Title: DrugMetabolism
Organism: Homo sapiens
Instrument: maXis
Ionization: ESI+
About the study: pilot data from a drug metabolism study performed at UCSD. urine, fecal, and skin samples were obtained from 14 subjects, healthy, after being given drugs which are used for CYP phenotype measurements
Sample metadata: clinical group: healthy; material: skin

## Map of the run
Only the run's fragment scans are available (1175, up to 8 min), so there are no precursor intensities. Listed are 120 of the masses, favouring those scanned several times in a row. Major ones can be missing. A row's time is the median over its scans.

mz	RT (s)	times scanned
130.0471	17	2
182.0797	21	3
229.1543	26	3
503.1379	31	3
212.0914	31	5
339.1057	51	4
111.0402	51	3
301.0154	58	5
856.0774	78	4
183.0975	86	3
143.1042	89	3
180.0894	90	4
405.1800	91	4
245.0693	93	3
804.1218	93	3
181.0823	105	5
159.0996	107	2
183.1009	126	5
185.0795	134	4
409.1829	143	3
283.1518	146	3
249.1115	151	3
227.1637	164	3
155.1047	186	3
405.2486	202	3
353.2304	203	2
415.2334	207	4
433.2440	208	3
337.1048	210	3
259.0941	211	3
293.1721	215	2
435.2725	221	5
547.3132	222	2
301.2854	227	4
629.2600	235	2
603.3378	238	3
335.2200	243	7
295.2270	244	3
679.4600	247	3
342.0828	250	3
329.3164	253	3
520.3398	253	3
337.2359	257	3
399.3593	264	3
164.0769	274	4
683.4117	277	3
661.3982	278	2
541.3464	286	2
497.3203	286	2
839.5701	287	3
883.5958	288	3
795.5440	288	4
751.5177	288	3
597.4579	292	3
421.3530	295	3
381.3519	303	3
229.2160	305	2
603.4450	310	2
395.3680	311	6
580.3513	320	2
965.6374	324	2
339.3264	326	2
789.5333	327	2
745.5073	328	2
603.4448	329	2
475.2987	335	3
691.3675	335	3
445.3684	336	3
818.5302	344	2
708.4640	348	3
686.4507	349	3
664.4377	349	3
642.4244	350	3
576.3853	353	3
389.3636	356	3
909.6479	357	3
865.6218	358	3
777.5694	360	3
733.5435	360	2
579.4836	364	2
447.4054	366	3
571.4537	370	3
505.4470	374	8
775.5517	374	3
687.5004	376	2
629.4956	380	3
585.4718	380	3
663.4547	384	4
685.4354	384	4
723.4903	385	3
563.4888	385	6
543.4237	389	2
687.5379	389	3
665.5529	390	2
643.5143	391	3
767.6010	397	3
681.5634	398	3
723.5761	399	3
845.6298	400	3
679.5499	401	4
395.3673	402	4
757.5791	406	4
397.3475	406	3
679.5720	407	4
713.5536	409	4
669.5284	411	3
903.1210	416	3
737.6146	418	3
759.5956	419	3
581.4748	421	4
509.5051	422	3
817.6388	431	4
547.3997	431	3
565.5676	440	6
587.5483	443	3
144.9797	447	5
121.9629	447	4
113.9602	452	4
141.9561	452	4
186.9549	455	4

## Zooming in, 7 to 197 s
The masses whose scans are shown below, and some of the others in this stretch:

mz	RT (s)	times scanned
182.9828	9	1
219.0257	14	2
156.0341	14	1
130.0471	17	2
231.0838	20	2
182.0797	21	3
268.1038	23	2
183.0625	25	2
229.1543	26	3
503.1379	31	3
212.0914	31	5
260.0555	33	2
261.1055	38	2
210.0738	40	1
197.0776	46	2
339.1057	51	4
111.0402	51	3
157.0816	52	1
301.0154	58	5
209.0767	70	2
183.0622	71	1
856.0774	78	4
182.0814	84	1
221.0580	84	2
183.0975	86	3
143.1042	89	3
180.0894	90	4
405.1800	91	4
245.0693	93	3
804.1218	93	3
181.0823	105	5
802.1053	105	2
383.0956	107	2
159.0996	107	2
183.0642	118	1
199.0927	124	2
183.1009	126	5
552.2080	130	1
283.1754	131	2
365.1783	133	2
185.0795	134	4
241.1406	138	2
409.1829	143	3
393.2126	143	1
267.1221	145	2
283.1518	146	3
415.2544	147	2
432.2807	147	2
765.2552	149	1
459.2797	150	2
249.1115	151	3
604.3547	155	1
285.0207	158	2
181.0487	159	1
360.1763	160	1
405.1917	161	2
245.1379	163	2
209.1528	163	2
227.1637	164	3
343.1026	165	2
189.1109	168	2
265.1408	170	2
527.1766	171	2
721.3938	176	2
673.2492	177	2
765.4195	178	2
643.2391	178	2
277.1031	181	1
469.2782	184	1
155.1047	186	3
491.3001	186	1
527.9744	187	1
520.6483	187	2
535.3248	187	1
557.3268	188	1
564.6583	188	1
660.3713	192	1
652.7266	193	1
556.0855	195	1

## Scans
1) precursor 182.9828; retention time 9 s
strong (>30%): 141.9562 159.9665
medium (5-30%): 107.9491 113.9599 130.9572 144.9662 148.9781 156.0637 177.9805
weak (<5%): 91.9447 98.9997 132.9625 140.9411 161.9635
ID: Likely inorganic or metal-containing ion. Confidence 0.80.

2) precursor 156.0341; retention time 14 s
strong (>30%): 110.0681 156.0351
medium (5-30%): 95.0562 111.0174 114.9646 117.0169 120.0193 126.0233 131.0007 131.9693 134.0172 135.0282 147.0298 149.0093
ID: Mass differences fit CH2O to 126.0233.

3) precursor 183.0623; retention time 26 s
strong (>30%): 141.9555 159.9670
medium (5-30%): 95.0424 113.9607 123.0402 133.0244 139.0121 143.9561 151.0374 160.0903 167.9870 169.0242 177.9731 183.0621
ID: Likely inorganic or metal-containing ion. This scan alone may not settle the call. Confidence 0.78.

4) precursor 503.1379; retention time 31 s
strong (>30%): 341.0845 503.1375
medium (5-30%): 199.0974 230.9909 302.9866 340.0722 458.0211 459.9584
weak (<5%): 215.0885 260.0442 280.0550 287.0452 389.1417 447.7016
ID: Mass differences fit C6H10O5 to 341.0845.

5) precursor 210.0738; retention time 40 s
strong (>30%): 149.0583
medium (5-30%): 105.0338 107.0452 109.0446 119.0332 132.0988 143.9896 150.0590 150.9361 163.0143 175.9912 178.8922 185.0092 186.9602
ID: Ranked ion formulas (unconfirmed): C10H12NO4+, score 0.20.

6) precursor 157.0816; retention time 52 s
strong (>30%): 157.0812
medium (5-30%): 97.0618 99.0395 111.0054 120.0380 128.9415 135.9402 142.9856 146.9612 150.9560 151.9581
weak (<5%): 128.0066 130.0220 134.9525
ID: Ion formula probably C6H14NaO3+. The call may need more than this one scan.

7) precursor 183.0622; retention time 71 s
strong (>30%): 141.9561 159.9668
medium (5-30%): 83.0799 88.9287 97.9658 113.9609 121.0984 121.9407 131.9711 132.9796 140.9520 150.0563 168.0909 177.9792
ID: Likely inorganic or metal-containing ion. Confidence 0.80.

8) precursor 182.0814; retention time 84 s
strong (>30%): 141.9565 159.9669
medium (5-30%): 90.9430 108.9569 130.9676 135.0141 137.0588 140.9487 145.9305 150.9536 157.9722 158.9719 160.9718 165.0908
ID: Ion formula probably C9H12NO3+. The call may need more than this one scan. Some main peaks are unassigned, so the spectrum may be mixed.

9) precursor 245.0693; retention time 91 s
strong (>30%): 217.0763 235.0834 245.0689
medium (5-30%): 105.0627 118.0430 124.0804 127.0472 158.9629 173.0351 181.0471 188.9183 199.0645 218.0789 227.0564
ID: Mass differences fit H2O to 227.0564, CH2O2 to 199.0645.

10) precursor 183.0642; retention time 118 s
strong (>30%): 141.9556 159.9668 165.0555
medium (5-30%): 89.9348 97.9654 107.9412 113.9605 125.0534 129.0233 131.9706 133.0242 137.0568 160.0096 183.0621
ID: Ion formula probably C9H11O4+. This scan alone may not settle the call. Some main peaks are unassigned, so the spectrum may be mixed.

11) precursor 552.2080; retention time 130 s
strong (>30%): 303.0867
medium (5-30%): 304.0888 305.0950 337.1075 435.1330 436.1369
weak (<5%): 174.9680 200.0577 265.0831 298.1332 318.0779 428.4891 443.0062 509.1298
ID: Ion formula probably C26H34NO12+. This scan alone may not settle the call. Confidence 0.80.
Peak assignments: 265.0831 C17H13O3+; 303.0867 C16H15O6+

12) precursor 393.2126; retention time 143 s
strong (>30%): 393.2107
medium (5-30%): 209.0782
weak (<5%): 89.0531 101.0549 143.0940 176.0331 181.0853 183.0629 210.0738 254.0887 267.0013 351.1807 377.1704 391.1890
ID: Ion formula probably C16H34NaO9+. This ion alone may not settle the call. Confidence 0.89.
Peak assignments: 181.0853 C10H13O3+; 393.2107 C16H34NaO9+ (precursor)

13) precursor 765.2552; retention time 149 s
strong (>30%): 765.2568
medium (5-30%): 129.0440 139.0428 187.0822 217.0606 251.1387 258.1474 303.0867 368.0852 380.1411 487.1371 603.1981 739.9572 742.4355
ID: Ion formula probably C34H46NaO18+. This scan alone may not settle the call. Confidence 0.70.
Peak assignments: 217.0606 C14H10NaO+; 251.1387 C16H20NaO+; 303.0867 C16H15O6+; 487.1371 C19H28NaO13+; 603.1981 C28H36NaO13+ (loss of C6H10O5); 765.2568 C34H46NaO18+ (precursor)

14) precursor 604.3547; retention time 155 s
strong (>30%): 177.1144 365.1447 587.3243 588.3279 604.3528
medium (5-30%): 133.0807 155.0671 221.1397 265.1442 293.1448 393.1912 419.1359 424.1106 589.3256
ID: The ion is C26H54NO14+. This scan alone may not settle the call. Confidence 0.94.
Peak assignments: 265.1442 C15H21O4+; 419.1359 C14H27O14+ (loss of C12H27N); 587.3243 C26H51O14+ (loss of NH3); 604.3528 C26H54NO14+ (precursor)

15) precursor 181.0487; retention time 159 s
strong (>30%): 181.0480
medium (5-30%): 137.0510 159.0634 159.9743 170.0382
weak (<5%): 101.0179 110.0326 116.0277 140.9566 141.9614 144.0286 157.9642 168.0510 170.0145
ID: Ion formula probably C9H9O4+. This scan alone may not settle the call.

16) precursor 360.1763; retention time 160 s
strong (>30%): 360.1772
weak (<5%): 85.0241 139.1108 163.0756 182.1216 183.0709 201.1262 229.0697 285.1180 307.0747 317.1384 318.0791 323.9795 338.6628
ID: Ion formula probably C20H26NO5+. The call may need more than this one scan.

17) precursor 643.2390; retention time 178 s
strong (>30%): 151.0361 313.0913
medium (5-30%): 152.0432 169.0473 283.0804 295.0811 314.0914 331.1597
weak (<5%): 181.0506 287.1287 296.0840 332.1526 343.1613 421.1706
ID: Ion formula probably C33H39O13+. Some main peaks are unassigned, so the spectrum may be mixed.

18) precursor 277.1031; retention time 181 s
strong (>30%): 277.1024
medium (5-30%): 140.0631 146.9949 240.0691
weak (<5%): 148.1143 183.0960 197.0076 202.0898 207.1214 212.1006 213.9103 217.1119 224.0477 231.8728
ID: The ion is C13H18NaO5+. This ion alone may not settle the call.

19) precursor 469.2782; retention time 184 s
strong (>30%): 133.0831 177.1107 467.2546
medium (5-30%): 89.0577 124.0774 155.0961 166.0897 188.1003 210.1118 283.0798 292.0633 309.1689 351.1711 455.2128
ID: By mass alone: 89.0577 C4H9O2+.

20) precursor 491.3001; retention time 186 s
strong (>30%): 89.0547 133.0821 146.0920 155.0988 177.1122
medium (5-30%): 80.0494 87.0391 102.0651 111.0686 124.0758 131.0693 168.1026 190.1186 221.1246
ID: By mass alone: 80.0494 C5H6N+.

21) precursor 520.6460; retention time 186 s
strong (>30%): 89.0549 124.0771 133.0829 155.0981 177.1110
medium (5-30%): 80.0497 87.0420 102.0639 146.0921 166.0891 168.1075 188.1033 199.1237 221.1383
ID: By mass alone: 87.0420 C4H7O2+, 80.0497 C5H6N+.

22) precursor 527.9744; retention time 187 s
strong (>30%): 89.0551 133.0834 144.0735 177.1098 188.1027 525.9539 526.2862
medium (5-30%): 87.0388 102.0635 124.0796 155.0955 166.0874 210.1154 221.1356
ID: No confident match or formula.

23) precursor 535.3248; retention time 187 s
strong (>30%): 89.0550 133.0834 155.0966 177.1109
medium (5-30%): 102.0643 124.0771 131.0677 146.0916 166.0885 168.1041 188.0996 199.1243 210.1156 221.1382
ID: By mass alone: 102.0643 C3H8N3O+.

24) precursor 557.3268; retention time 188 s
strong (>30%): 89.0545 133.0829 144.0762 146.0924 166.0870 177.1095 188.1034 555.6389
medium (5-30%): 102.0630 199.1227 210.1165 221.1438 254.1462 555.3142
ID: The ion is C28H49N2O7S+. This ion alone may not settle the call. Confidence 0.90.
Peak assignments: 166.0870 C9H12NO2+; 199.1227 C13H15N2+; 210.1165 C8H20NO3S+

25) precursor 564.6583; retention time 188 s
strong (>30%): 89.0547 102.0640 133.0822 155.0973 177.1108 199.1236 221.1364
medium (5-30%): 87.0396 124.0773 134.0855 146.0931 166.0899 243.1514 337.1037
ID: By mass alone: 102.0640 C3H8N3O+.

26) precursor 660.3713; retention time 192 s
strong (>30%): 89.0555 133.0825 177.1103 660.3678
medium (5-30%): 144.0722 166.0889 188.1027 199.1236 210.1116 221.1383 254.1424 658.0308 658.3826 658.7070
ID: Unknown.

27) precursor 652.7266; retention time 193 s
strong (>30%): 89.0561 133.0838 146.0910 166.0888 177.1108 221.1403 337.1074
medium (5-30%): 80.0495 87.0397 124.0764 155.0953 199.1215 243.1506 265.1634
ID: By mass alone: 124.0764 C7H10NO+, 80.0495 C5H6N+.

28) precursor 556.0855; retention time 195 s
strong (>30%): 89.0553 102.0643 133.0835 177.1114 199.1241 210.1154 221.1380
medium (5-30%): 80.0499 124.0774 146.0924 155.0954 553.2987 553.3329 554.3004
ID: By mass alone: 102.0643 C3H8N3O+, 80.0499 C5H6N+.

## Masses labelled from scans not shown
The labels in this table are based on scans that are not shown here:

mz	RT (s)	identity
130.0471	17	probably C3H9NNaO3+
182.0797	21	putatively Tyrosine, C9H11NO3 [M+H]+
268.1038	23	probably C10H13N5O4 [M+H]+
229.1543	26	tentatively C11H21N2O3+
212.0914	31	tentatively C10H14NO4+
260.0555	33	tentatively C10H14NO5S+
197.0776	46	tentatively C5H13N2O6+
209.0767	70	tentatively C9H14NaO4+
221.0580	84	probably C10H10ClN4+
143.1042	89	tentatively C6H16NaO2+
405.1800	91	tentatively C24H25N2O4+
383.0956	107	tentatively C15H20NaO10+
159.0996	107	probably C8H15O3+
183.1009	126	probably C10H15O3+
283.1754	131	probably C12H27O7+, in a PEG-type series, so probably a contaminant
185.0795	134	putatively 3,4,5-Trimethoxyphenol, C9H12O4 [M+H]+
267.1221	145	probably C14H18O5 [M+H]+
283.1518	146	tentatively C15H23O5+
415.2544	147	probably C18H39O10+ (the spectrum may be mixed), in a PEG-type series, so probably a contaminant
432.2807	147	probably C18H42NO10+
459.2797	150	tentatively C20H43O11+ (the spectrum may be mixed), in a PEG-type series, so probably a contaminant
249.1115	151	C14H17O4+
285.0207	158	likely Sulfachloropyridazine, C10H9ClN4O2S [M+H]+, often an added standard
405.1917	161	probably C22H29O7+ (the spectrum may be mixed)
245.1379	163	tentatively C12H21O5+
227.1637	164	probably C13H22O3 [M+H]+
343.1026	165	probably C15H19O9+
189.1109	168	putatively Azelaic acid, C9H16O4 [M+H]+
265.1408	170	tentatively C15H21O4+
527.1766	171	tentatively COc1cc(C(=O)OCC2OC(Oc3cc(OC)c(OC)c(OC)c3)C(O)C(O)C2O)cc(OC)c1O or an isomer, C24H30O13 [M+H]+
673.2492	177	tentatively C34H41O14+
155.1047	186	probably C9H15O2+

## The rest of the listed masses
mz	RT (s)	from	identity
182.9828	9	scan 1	probably an inorganic or metal-containing ion
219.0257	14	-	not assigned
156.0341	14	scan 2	not assigned
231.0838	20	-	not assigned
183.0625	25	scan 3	probably an inorganic or metal-containing ion
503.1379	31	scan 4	not assigned
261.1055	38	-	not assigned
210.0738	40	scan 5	not assigned
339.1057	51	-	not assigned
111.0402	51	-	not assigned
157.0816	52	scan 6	tentatively C6H14NaO3+
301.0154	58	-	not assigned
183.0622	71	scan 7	probably an inorganic or metal-containing ion
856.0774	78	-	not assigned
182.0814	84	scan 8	tentatively C9H12NO3+ (the spectrum may be mixed)
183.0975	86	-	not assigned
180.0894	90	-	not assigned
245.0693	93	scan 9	not assigned
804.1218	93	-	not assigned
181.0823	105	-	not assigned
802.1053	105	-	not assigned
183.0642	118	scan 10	tentatively C9H11O4+ (the spectrum may be mixed)
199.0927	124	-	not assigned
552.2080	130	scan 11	tentatively C26H34NO12+
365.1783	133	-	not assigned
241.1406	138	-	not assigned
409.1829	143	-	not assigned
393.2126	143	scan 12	tentatively C16H34NaO9+
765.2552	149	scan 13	tentatively C34H46NaO18+
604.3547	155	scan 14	probably C26H54NO14+
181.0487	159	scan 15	tentatively C9H9O4+
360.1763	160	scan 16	tentatively C20H26NO5+
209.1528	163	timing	probably [M+H-H2O]+ of the molecule that gives 227.1637 (C13H22O3)
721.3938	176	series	likely a PEG-type polymer or detergent, in a series with steps of C2H4O
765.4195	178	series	likely a PEG-type polymer or detergent, in a series with steps of C2H4O
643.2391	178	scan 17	tentatively C33H39O13+ (the spectrum may be mixed)
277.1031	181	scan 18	probably C13H18NaO5+
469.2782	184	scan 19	not assigned
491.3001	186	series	likely a PEG-type polymer or detergent, in a series with steps of C2H4O
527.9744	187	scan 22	not assigned
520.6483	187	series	likely a PEG-type polymer or detergent, in a series with steps of C2H4O
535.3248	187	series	likely a PEG-type polymer or detergent, in a series with steps of C2H4O
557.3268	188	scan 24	probably C28H49N2O7S+
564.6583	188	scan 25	not assigned
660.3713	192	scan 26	not assigned
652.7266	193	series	likely a PEG-type polymer or detergent, in a series with steps of C2H4O
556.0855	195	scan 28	not assigned

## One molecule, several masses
- At 164 s, 2 masses probably come from one molecule, C13H22O3: 227.1637 [M+H]+ and 209.1528 [M+H-H2O]+.